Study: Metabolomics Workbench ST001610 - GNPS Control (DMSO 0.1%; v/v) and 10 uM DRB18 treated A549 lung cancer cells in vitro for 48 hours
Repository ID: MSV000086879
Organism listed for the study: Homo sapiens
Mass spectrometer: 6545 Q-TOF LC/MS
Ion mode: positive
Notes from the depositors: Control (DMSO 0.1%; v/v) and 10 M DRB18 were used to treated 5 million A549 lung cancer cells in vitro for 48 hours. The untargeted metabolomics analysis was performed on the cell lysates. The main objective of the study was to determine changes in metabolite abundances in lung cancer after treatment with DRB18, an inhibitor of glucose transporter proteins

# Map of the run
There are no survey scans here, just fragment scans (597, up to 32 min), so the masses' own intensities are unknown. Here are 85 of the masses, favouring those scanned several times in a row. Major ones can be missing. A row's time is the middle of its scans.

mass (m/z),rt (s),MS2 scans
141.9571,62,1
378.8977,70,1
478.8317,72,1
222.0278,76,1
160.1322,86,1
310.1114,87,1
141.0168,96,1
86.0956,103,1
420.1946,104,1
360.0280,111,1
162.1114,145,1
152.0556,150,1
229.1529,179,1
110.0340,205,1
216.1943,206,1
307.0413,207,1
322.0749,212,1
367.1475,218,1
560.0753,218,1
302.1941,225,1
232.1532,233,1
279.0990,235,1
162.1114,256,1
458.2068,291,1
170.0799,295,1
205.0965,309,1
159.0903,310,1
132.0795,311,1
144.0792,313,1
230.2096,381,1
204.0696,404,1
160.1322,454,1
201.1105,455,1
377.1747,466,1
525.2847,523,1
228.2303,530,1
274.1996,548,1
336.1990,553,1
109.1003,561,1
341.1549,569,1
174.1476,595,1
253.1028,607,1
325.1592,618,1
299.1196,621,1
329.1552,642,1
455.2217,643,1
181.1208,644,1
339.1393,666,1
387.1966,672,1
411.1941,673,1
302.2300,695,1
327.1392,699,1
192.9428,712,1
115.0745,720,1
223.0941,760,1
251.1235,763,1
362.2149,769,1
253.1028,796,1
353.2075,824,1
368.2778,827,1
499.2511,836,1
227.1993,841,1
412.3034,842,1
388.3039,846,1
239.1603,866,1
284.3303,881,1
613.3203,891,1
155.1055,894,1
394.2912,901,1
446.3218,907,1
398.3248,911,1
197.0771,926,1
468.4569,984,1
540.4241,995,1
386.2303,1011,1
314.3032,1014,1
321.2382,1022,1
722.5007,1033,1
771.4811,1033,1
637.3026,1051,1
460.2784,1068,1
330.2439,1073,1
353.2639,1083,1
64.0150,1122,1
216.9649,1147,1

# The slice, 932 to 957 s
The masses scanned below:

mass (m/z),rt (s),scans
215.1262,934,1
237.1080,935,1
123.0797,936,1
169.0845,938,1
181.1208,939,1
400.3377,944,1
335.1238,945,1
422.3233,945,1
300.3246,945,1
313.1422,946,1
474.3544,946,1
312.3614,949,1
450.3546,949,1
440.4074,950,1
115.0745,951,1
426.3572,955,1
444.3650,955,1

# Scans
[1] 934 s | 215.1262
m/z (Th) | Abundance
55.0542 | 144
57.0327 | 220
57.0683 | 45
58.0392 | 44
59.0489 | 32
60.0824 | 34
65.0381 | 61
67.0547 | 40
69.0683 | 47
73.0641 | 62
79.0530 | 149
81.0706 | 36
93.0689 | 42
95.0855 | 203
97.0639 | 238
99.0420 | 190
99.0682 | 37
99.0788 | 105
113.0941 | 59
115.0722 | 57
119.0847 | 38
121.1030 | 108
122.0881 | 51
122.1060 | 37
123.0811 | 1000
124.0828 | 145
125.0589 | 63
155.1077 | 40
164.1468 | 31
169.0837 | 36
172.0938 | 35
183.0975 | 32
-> Ion C11H19O4+, likely [M+H]+ of C11H18O4; structure open. Estimated probability 0.86.
Annotated peaks: 55.0542 C4H7+ | 57.0327 C3H5O+ | 65.0381 C5H5+ | 73.0641 C4H9O+ | 79.0530 C6H7+ | 93.0689 C7H9+ | 95.0855 C7H11+ | 97.0639 C6H9O+ | 123.0811 C8H11O+ | 125.0589 C7H9O2+

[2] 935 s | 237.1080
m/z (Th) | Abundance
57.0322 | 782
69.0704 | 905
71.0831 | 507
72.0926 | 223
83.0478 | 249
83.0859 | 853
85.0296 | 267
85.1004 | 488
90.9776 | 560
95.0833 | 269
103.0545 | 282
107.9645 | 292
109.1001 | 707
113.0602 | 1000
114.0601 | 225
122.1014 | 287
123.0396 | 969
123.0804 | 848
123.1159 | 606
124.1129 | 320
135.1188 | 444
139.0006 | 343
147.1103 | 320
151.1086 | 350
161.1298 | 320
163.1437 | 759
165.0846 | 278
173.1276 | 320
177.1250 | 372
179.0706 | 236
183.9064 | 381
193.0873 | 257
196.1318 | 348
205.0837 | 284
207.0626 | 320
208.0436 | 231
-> Ion C11H18NaO4+, likely [M+Na]+ of C11H18O4; structure open. Another ion of the same compound would help confirm this. Estimated probability 0.85.
Annotated peaks: 57.0322 C3H5O+ | 69.0704 C5H9+ | 83.0478 C5H7O+ | 83.0859 C6H11+ | 85.1004 C6H13+ | 103.0545 C8H7+ | 109.1001 C8H13+ | 113.0602 C6H9O2+ | 123.0804 C8H11O+ | 123.1159 C9H15+ | 139.0006 C4H4NaO4+ | 151.1086 C8H16NaO+ | 205.0837 C10H14NaO3+ | 207.0626 C9H12NaO4+

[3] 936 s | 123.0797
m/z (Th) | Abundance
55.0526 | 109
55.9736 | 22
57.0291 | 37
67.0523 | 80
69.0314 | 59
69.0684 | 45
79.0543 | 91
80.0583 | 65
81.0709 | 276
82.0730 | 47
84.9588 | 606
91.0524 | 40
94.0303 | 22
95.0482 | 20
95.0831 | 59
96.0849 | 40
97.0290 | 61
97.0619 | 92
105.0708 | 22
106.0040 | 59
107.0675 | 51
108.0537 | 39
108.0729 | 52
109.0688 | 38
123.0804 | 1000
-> Ion formula C8H11O+; adduct and structure open. Possibly formed in the source.

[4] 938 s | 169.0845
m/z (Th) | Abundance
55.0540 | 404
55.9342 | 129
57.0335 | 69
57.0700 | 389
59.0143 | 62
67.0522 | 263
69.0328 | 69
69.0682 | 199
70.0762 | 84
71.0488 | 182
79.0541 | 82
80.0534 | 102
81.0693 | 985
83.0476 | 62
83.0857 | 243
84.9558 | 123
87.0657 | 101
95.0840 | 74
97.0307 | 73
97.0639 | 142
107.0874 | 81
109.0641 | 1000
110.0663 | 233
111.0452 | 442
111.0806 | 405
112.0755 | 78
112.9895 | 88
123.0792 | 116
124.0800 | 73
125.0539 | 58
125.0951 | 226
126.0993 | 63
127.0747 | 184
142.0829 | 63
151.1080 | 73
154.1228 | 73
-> Ion formula probably C9H13O3+. The call may need more than this one scan. Estimated probability 0.78.
Annotated peaks: 55.0540 C4H7+ | 57.0335 C3H5O+ | 57.0700 C4H9+ | 69.0328 C4H5O+ | 71.0488 C4H7O+ | 79.0541 C6H7+ | 81.0693 C6H9+ | 83.0857 C6H11+ | 97.0639 C6H9O+ | 109.0641 C7H9O+ | 111.0806 C7H11O+ | 123.0792 C8H11O+ | 125.0951 C8H13O+ | 127.0747 C7H11O2+

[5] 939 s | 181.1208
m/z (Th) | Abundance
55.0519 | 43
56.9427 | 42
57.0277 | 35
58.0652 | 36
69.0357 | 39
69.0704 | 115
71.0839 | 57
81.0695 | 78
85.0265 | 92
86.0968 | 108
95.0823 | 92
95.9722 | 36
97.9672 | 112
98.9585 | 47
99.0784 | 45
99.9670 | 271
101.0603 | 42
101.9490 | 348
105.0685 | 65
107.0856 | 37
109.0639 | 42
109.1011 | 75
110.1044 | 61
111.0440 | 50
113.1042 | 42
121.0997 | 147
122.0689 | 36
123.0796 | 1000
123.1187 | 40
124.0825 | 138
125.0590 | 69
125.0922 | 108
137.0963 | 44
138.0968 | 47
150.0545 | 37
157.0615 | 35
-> Losses from the precursor: C2H4O2 to 121.0997. Small ions: 109.1011 C8H13+, 86.0968 C5H12N+, 81.0695 C6H9+, 69.0704 C5H9+.

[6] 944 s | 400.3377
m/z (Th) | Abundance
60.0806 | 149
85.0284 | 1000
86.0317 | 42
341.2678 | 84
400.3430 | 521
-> Lipid: CAR 16:0 (C23H45NO4, [M+H]+).
Annotated peaks: 60.0806 C3H10N+ | 85.0284 C4H5O2+ | 341.2678 C20H37O4+ | 400.3430 precursor

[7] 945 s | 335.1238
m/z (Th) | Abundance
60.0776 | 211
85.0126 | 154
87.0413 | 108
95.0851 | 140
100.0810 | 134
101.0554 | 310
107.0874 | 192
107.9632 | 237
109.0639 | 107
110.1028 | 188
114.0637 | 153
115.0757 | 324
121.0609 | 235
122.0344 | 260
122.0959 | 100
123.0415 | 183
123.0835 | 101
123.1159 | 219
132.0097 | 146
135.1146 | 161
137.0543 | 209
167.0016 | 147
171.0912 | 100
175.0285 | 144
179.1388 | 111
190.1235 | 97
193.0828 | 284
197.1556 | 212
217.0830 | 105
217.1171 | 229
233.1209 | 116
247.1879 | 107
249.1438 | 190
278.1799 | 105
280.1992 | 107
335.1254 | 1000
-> Ion formula probably C19H20NaO4+.

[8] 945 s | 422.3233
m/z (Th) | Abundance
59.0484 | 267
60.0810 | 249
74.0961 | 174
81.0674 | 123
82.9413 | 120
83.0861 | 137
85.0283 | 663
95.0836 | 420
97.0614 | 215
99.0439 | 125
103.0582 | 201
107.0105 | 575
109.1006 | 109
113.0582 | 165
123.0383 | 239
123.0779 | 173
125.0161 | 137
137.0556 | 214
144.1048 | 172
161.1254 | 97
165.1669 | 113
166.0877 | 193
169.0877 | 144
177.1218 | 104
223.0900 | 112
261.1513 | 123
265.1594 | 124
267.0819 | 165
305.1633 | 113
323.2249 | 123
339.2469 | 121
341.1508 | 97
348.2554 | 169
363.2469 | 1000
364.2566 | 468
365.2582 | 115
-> Ion C23H45NNaO4+, likely [M+Na]+ of C23H45NO4; structure open. Estimated probability 0.83. Class: Fatty Acyls. Another ion of the same compound would help confirm this.
Annotated peaks: 59.0484 C3H7O+ | 60.0810 C3H10N+ | 74.0961 C4H12N+ | 83.0861 C6H11+ | 85.0283 C4H5O2+ | 97.0614 C4H10NaO+ | 99.0439 C5H7O2+ | 107.0105 C4H4NaO2+ | 109.1006 C8H13+ | 113.0582 C6H9O2+ | 123.0779 C6H12NaO+ | 363.2469 C20H36NaO4+

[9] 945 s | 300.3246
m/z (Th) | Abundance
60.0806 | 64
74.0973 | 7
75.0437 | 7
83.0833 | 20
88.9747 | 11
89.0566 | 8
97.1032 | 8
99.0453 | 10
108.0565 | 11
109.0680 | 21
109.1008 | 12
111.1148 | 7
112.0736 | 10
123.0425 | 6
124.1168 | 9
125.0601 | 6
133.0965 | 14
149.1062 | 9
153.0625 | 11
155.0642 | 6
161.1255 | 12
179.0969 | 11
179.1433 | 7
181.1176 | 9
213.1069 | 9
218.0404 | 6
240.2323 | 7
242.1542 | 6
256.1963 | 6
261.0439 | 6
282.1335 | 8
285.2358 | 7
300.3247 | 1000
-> Ion formula probably C19H42NO+.

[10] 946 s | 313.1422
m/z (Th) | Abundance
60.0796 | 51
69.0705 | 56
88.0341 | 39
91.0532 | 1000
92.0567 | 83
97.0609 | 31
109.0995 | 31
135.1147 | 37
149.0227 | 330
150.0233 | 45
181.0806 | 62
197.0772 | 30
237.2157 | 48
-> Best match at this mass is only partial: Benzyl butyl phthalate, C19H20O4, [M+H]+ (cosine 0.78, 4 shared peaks). Small ions: 69.0705 C5H9+, 60.0796 C3H10N+.

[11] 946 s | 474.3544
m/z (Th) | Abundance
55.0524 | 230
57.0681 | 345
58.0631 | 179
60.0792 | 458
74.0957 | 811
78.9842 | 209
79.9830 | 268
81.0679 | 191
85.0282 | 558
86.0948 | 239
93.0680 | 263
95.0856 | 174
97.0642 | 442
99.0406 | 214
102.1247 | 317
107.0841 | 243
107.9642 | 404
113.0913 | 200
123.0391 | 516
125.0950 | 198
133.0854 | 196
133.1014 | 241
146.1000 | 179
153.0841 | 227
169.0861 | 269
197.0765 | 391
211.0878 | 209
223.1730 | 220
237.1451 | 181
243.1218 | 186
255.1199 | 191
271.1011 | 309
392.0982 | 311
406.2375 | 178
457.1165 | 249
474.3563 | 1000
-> Ion formula probably C29H48NO4+. Much of the strong signal is not assigned to this ion.

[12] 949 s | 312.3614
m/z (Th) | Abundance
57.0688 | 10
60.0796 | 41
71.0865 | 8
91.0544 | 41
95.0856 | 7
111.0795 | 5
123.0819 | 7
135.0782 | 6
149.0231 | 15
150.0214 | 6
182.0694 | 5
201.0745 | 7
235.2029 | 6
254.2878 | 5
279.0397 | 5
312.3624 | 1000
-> Small ions: 95.0856 C7H11+, 91.0544 C7H7+, 60.0796 C3H10N+, 57.0688 C4H9+. Commonly read as 91.0544 (benzyl or tropylium), though other structures fit.

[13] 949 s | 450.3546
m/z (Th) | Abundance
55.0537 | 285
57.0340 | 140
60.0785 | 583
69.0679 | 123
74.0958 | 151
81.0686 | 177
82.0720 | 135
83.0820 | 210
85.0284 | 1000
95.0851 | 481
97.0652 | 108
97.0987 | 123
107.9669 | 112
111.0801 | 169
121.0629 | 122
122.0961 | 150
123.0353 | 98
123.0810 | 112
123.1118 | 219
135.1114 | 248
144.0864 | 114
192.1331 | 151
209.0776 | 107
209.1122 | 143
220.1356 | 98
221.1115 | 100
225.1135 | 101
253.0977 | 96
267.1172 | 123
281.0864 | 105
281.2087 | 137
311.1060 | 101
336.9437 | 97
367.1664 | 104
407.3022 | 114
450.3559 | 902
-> Ion formula probably C27H48NO4+.

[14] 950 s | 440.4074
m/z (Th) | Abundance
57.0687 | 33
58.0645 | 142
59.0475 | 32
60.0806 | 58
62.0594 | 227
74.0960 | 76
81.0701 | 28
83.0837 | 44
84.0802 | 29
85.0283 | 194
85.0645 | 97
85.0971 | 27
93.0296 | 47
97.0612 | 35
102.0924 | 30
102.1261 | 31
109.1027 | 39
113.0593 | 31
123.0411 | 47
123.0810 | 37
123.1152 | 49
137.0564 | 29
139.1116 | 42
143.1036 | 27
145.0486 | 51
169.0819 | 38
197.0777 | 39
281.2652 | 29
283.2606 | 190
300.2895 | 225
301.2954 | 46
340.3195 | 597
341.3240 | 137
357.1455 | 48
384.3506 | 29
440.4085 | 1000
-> Ion formula probably C27H54NO3+. Estimated probability 0.71.
Annotated peaks: 57.0687 C4H9+ | 58.0645 C3H8N+ | 60.0806 C3H10N+ | 62.0594 C2H8NO+ | 74.0960 C4H12N+ | 81.0701 C6H9+ | 84.0802 C5H10N+ | 85.0283 C4H5O2+ | 85.0645 C5H9O+ | 113.0593 C6H9O2+ | 123.0810 C8H11O+ | 139.1116 C9H15O+ | 283.2606 C18H35O2+ | 300.2895 C18H38NO2+ | 340.3195 C21H42NO2+ | 440.4085 precursor

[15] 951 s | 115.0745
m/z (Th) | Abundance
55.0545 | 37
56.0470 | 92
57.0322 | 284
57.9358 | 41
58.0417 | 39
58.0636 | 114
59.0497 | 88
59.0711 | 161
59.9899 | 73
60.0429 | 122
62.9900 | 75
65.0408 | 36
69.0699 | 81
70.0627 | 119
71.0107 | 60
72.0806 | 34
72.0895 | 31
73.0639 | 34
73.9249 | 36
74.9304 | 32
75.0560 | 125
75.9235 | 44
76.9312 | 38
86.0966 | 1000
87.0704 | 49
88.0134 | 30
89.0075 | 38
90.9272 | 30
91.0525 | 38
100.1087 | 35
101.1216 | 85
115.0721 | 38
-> Small ions: 75.0560 C2H7N2O+, 69.0699 C5H9+, 59.0497 C3H7O+, 57.0322 C3H5O+.

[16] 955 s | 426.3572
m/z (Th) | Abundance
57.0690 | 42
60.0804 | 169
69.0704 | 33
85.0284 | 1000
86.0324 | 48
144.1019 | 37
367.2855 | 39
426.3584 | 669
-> Ion formula C25H48NO4+; adduct and structure open. Estimated probability 1.00.
Annotated peaks: 57.0690 C4H9+ | 60.0804 C3H10N+ | 85.0284 C4H5O2+ | 426.3584 precursor

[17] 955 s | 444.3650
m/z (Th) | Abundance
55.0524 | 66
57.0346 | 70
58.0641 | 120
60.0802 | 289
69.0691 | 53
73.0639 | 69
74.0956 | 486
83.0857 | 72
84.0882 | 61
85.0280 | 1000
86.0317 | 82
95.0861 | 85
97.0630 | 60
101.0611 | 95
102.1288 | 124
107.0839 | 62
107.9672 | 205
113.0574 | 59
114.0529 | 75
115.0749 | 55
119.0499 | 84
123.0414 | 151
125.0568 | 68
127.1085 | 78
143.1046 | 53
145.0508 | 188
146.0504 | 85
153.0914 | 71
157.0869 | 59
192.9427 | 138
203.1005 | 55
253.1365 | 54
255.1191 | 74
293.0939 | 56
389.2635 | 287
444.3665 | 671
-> acylcarnitine; CAR 18:0;O; C25H49NO5; [M+H]+.
Annotated peaks: 58.0641 C3H8N+ | 60.0802 C3H10N+ | 69.0691 C5H9+ | 73.0639 C4H9O+ | 74.0956 C4H12N+ | 83.0857 C6H11+ | 85.0280 C4H5O2+ | 95.0861 C7H11+ | 115.0749 C6H11O2+ | 153.0914 C9H13O2+ | 444.3665 precursor

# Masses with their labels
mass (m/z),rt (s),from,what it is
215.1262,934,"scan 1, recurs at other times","probably C11H18O4 [M+H]+ (perhaps background, or a peak's tail)"
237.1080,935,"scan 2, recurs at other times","probably C11H18O4 [M+Na]+ (perhaps background, or a peak's tail)"
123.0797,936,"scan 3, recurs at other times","probably C8H11O+ (perhaps background, or a peak's tail)"
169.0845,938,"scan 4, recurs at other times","tentatively C9H13O3+ (perhaps background, or a peak's tail)"
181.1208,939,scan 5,unknown
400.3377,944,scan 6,"CAR 16:0, C23H45NO4 [M+H]+"
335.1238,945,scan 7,tentatively C19H20NaO4+
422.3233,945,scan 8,probably C23H45NO4 [M+Na]+
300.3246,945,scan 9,tentatively C19H42NO+
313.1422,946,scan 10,unknown
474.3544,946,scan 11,tentatively C29H48NO4+ (the spectrum may be mixed)
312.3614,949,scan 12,unknown
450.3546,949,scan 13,tentatively C27H48NO4+
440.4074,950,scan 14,tentatively C27H54NO3+
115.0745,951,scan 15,unknown
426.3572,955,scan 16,C25H48NO4+
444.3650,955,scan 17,"CAR 18:0;O, C25H49NO5 [M+H]+"